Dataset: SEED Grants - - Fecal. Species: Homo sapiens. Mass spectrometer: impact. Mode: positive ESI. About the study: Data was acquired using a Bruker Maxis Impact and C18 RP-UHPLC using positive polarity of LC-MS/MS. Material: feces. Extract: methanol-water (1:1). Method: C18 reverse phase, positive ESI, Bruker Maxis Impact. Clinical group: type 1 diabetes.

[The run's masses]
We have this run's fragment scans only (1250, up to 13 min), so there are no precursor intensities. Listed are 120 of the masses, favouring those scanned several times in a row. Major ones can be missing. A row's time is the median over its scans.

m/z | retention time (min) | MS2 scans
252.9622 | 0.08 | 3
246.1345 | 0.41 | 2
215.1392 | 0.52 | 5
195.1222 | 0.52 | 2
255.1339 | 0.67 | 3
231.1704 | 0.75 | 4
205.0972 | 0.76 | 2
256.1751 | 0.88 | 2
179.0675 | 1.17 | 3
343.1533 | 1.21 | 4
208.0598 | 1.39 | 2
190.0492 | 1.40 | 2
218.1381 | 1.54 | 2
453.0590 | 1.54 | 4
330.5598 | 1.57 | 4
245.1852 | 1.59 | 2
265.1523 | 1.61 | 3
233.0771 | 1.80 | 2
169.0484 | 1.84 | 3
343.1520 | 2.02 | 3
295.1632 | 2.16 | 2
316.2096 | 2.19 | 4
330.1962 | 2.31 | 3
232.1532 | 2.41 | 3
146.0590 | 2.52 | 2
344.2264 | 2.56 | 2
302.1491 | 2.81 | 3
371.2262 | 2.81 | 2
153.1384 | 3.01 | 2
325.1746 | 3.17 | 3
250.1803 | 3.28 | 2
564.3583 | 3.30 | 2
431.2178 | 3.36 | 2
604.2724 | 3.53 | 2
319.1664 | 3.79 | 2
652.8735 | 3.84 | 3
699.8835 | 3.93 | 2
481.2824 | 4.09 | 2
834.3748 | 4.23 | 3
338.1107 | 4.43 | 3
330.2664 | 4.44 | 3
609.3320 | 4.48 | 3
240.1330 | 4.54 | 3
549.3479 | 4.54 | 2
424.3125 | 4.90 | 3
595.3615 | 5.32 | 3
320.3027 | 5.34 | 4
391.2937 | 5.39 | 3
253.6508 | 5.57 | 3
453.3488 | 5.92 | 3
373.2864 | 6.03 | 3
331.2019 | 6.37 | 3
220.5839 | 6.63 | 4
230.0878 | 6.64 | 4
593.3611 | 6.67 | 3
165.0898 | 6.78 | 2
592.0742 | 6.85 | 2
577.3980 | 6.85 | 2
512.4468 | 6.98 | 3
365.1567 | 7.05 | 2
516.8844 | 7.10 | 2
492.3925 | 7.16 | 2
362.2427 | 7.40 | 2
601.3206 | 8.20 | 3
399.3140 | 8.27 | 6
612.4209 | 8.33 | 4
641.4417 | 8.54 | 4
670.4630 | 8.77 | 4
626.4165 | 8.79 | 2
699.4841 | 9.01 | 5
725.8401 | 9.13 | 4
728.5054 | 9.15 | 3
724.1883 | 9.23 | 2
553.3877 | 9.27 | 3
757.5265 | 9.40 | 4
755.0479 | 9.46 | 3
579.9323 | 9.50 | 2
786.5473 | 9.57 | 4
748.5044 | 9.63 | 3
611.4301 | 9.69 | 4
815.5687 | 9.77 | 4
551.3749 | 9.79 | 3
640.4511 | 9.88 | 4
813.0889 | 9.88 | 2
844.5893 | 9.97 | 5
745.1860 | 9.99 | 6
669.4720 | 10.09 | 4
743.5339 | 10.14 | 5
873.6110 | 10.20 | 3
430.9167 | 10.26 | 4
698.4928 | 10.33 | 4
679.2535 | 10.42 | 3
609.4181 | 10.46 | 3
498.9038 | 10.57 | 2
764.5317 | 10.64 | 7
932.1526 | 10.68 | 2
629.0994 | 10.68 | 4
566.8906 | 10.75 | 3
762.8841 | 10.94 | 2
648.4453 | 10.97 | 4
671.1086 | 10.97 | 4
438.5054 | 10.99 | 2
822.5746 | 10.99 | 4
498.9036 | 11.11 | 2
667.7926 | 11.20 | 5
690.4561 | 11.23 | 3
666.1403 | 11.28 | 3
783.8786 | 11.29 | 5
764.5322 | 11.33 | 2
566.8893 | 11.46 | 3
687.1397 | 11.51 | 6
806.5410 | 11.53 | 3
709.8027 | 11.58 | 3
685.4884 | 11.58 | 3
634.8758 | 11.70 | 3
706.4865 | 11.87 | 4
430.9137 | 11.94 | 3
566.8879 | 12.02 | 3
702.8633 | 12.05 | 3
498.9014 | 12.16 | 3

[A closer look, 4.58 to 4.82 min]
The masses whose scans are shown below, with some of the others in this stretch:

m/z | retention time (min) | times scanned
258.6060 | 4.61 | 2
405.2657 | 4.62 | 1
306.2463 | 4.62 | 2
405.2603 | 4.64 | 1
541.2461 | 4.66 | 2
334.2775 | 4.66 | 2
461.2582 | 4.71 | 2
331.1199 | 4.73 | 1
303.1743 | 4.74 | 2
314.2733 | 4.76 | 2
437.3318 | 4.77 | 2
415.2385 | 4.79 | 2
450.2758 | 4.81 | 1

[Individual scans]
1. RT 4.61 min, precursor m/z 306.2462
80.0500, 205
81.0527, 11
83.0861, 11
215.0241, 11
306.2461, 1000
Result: Ion formula C19H32NO2+; adduct and structure open.
Peaks:
80.0500 = C5H6N+
83.0861 = C6H11+

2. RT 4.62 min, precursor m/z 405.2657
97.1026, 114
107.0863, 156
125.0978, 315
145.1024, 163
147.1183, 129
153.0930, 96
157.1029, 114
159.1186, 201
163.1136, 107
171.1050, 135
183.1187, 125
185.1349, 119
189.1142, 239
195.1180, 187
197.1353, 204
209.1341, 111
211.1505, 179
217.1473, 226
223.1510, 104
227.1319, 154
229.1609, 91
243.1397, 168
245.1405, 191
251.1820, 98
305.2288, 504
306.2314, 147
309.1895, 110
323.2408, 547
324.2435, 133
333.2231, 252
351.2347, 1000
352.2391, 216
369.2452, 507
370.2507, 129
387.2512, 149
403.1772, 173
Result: Ion C24H37O5+, likely [M+H]+ of C24H36O5; structure open. Likely class: Steroids and steroid derivatives.
Peaks:
97.1026 = C7H13+
107.0863 = C8H11+
125.0978 = C8H13O+
145.1024 = C11H13+
147.1183 = C11H15+
195.1180 = C15H15+
209.1341 = C16H17+
223.1510 = C10H23O5+
229.1609 = C16H21O+
243.1397 = C16H19O2+
245.1405 = C12H21O5+
251.1820 = C12H27O5+
333.2231 = C24H29O+
351.2347 = C24H31O2+ (3 H2O lost)
369.2452 = C24H33O3+ (2 H2O lost)
387.2512 = C24H35O4+ (H2O lost)
Ranked candidates for C24H36O5 [M+H]+:
3a-7,12-diketo-cholanic-acid, CC(CCC(=O)O)C1CCC2C3C(=O)CC4CC(O)CCC4(C)C3CC(=O)C12C, p=0.15
something else, p=0.85

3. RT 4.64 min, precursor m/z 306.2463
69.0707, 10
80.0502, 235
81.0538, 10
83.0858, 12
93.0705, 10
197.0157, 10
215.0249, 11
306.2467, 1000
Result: By mass alone: 80.0502 C5H6N+. Ranked ion formulas (unconfirmed): C19H32NO2+ 0.38. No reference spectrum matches.

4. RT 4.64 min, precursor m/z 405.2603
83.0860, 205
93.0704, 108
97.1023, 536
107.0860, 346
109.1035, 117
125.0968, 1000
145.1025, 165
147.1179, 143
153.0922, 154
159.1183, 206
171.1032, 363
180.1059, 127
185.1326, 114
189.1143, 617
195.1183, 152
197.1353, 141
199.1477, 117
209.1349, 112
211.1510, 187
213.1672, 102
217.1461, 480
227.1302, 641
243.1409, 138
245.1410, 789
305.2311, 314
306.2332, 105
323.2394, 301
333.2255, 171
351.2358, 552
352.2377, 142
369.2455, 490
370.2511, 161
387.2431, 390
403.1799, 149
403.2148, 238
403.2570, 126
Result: Best ion formula, uncertain: C24H37O5+. This scan alone may not settle the call.

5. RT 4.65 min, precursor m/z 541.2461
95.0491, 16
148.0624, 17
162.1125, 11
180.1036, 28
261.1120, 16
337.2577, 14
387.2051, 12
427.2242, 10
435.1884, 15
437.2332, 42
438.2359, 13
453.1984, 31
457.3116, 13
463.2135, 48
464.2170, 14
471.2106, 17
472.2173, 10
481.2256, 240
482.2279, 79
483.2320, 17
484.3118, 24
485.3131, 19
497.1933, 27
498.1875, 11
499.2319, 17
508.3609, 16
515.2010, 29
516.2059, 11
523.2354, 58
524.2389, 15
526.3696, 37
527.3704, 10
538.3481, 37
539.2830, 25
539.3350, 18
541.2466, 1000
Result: Mass differences fit H2O to 523.2354, C2H4O2 to 481.2256. No formula scored well. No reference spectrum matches.

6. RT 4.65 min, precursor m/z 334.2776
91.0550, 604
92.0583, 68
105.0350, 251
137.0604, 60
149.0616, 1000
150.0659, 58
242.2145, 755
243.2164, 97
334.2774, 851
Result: Ion C21H36NO2+, likely [M]+ of C21H36NO2; structure open. Much of the strong signal is not assigned to this ion.

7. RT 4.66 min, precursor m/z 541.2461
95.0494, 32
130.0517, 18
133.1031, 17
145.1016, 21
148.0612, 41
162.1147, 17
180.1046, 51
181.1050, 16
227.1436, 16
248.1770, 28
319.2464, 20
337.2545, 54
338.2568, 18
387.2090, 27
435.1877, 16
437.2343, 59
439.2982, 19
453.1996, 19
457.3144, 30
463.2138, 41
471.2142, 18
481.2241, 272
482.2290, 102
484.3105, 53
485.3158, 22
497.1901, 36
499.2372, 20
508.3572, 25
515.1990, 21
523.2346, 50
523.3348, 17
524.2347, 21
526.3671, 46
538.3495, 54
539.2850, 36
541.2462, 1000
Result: Mass differences fit H2O to 523.2346, C2H4O2 to 481.2241. No formula scored well. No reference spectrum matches.

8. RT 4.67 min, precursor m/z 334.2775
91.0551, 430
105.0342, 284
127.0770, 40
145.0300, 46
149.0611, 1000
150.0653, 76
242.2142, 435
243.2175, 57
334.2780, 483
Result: Ion C21H36NO2+, likely [M]+ of C21H36NO2; structure open.
Peaks:
91.0551 = C7H7+
105.0342 = C7H5O+
127.0770 = C7H11O2+
149.0611 = C9H9O2+
Ranked candidates for C21H36NO2 [M]+:
C[N+](C)(CCCCCCCCCCCC(=O)O)Cc1ccccc1 (in silico), p=0.16
something else, p=0.84

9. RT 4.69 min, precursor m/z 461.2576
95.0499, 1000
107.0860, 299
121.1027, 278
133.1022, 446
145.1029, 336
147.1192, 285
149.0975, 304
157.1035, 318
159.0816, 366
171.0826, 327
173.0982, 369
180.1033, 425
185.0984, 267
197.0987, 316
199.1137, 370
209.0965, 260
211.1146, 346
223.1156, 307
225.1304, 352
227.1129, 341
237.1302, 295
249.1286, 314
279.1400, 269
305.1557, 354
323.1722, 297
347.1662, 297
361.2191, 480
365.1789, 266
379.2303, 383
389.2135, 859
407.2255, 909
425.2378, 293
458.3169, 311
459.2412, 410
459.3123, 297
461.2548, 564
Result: Ion C26H37O7+, likely [M+H]+ of C26H36O7; structure open.
Peaks:
95.0499 = C6H7O+
107.0860 = C8H11+
121.1027 = C9H13+
133.1022 = C10H13+
149.0975 = C10H13O+
159.0816 = C11H11O+
199.1137 = C14H15O+
209.0965 = C15H13O+
223.1156 = C9H19O6+
225.1304 = C9H21O6+
227.1129 = C8H19O7+
237.1302 = C10H21O6+
249.1286 = C18H17O+
305.1557 = C14H25O7+
347.1662 = C23H23O3+
379.2303 = C25H31O3+
389.2135 = C26H29O3+
407.2255 = C26H31O4+ (3 H2O lost)
461.2548 = C26H37O7+ precursor
Ranked candidates for C26H36O7 [M+H]+:
Tridesacetoxykhivorin, CC1(C)C(O)CC(O)C2(C)C1CC(O)C1(C)C2CCC2(C)C(c3ccoc3)OC(=O)C3OC321, p=0.13
CC1(C)C(O)CC(O)C2(C)C1CC(=O)C1(C)C2CCC2(C)C(c3ccoc3)OC(=O)CC21O, p=0.04
something else, p=0.83

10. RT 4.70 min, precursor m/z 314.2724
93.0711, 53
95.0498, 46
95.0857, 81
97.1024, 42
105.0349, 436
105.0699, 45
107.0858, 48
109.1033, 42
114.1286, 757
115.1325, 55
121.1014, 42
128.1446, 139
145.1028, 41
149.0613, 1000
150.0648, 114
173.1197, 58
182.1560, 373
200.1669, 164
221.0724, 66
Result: Best ion formula, uncertain: C18H36NO3+. This scan alone may not settle the call. Much of the strong signal is not assigned to this ion.

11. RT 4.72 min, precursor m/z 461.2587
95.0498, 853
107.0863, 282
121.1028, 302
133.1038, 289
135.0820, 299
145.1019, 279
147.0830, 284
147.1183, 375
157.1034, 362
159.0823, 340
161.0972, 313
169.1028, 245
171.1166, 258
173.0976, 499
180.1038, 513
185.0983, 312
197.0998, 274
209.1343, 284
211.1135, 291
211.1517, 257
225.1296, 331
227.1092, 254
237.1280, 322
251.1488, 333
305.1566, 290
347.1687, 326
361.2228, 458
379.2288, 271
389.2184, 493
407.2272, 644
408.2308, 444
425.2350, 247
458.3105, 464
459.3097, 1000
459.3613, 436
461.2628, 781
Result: Mass differences fit 2 H2O to 425.2350, 3 H2O to 407.2272. By mass alone: 121.1028 C9H13+, 107.0863 C8H11+. No formula scored well. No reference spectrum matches.

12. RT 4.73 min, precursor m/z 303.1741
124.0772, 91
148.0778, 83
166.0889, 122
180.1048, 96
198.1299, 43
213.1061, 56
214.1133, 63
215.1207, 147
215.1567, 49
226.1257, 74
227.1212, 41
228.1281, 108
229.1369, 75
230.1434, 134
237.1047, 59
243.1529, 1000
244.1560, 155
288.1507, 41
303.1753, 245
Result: Mass differences fit C2H4O2 to 243.1529. Ranked ion formulas (unconfirmed): C14H27N2O3S+ 0.70. Top candidate: [M+H]+ of C14H26N2O3S. If C14H27N2O3S+: assigned product ions: 243.1529 C12H23N2OS+, 237.1047 C12H17N2OS+, 229.1369 C11H21N2OS+, 227.1212 C11H19N2OS+, 226.1257 C12H20NOS+, 215.1567 C11H23N2S+, 215.1207 C10H19N2OS+, 213.1061 C10H17N2OS+, 198.1299 C11H20NS+, 180.1048 C7H18NO2S+, 166.0889 C6H16NO2S+, 148.0778 C6H14NOS+, 124.0772 C7H10NO+. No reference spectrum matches.

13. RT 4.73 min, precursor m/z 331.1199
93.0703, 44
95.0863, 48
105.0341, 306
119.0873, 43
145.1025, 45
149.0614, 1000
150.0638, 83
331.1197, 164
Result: Ion C18H19O6+, likely [M+H]+ of C18H18O6; structure open. Likely class: Benzene and substituted derivatives.
Peaks:
93.0703 = C7H9+
95.0863 = C7H11+
105.0341 = C7H5O+
145.1025 = C11H13+
149.0614 = C9H9O2+
331.1197 = C18H19O6+ precursor
Ranked candidates for C18H18O6 [M+H]+:
O=C(OCCOOCCOC(=O)c1ccccc1)c1ccccc1 (in silico), p=0.11
O=C(OCCOCCOC(=O)c1ccccc1O)c1ccccc1 (in silico), p=0.04
something else, p=0.85

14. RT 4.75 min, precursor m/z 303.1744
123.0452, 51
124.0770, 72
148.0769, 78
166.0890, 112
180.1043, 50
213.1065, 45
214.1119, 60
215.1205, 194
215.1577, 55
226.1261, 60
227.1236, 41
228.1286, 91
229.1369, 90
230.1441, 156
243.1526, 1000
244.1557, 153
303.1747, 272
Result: Mass differences fit C2H4O2 to 243.1526. Ranked ion formulas (unconfirmed): C14H27N2O3S+ 0.75. Top candidate: [M+H]+ of C14H26N2O3S. If C14H27N2O3S+: fragments: 243.1526 C12H23N2OS+, 229.1369 C11H21N2OS+, 227.1236 C11H19N2OS+, 226.1261 C12H20NOS+, 215.1577 C11H23N2S+, 215.1205 C10H19N2OS+, 213.1065 C10H17N2OS+, 180.1043 C7H18NO2S+, 166.0890 C6H16NO2S+, 124.0770 C7H10NO+, 123.0452 C7H7O2+. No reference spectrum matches.

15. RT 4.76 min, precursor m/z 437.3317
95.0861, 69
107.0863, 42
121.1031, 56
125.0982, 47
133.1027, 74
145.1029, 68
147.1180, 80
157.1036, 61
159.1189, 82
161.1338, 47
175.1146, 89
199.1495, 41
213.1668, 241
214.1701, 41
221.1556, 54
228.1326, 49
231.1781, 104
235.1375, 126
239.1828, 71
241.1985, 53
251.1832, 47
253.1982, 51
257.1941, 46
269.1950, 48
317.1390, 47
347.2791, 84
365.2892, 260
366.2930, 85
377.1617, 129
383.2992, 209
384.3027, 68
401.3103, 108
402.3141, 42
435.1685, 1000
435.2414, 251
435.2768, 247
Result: Mass differences fit 2 H2O to 401.3103, 3 H2O to 383.2992. By mass alone: 95.0861 C7H11+. No formula scored well. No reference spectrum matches.

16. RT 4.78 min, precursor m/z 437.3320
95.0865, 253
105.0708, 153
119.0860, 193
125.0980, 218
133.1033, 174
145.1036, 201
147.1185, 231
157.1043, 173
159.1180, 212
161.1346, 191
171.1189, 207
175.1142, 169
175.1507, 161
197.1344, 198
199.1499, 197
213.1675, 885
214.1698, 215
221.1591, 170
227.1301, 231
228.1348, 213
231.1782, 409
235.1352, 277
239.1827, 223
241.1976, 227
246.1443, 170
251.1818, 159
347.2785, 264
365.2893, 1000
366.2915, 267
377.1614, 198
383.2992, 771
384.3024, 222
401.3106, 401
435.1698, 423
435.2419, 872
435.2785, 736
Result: Mass differences fit 2 H2O to 401.3106, 3 H2O to 383.2992. By mass alone: 95.0865 C7H11+. No formula scored well. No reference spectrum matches.

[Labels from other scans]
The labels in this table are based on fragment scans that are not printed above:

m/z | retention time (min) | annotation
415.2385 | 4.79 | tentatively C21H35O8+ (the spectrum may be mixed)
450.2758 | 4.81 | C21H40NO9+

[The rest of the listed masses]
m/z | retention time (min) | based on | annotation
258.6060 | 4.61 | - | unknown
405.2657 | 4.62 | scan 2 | probably C24H36O5 [M+H]+
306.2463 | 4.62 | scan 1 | C19H32NO2+
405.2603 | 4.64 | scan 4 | tentatively C24H37O5+
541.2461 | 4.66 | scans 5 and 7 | unknown
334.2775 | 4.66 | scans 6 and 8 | probably C21H36NO2 [M]+ (the spectrum may be mixed)
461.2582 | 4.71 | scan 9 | probably C26H36O7 [M+H]+
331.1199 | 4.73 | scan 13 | probably C18H18O6 [M+H]+
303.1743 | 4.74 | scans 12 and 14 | unknown
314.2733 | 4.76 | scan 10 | tentatively C18H36NO3+ (the spectrum may be mixed)
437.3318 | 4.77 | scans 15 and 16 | unknown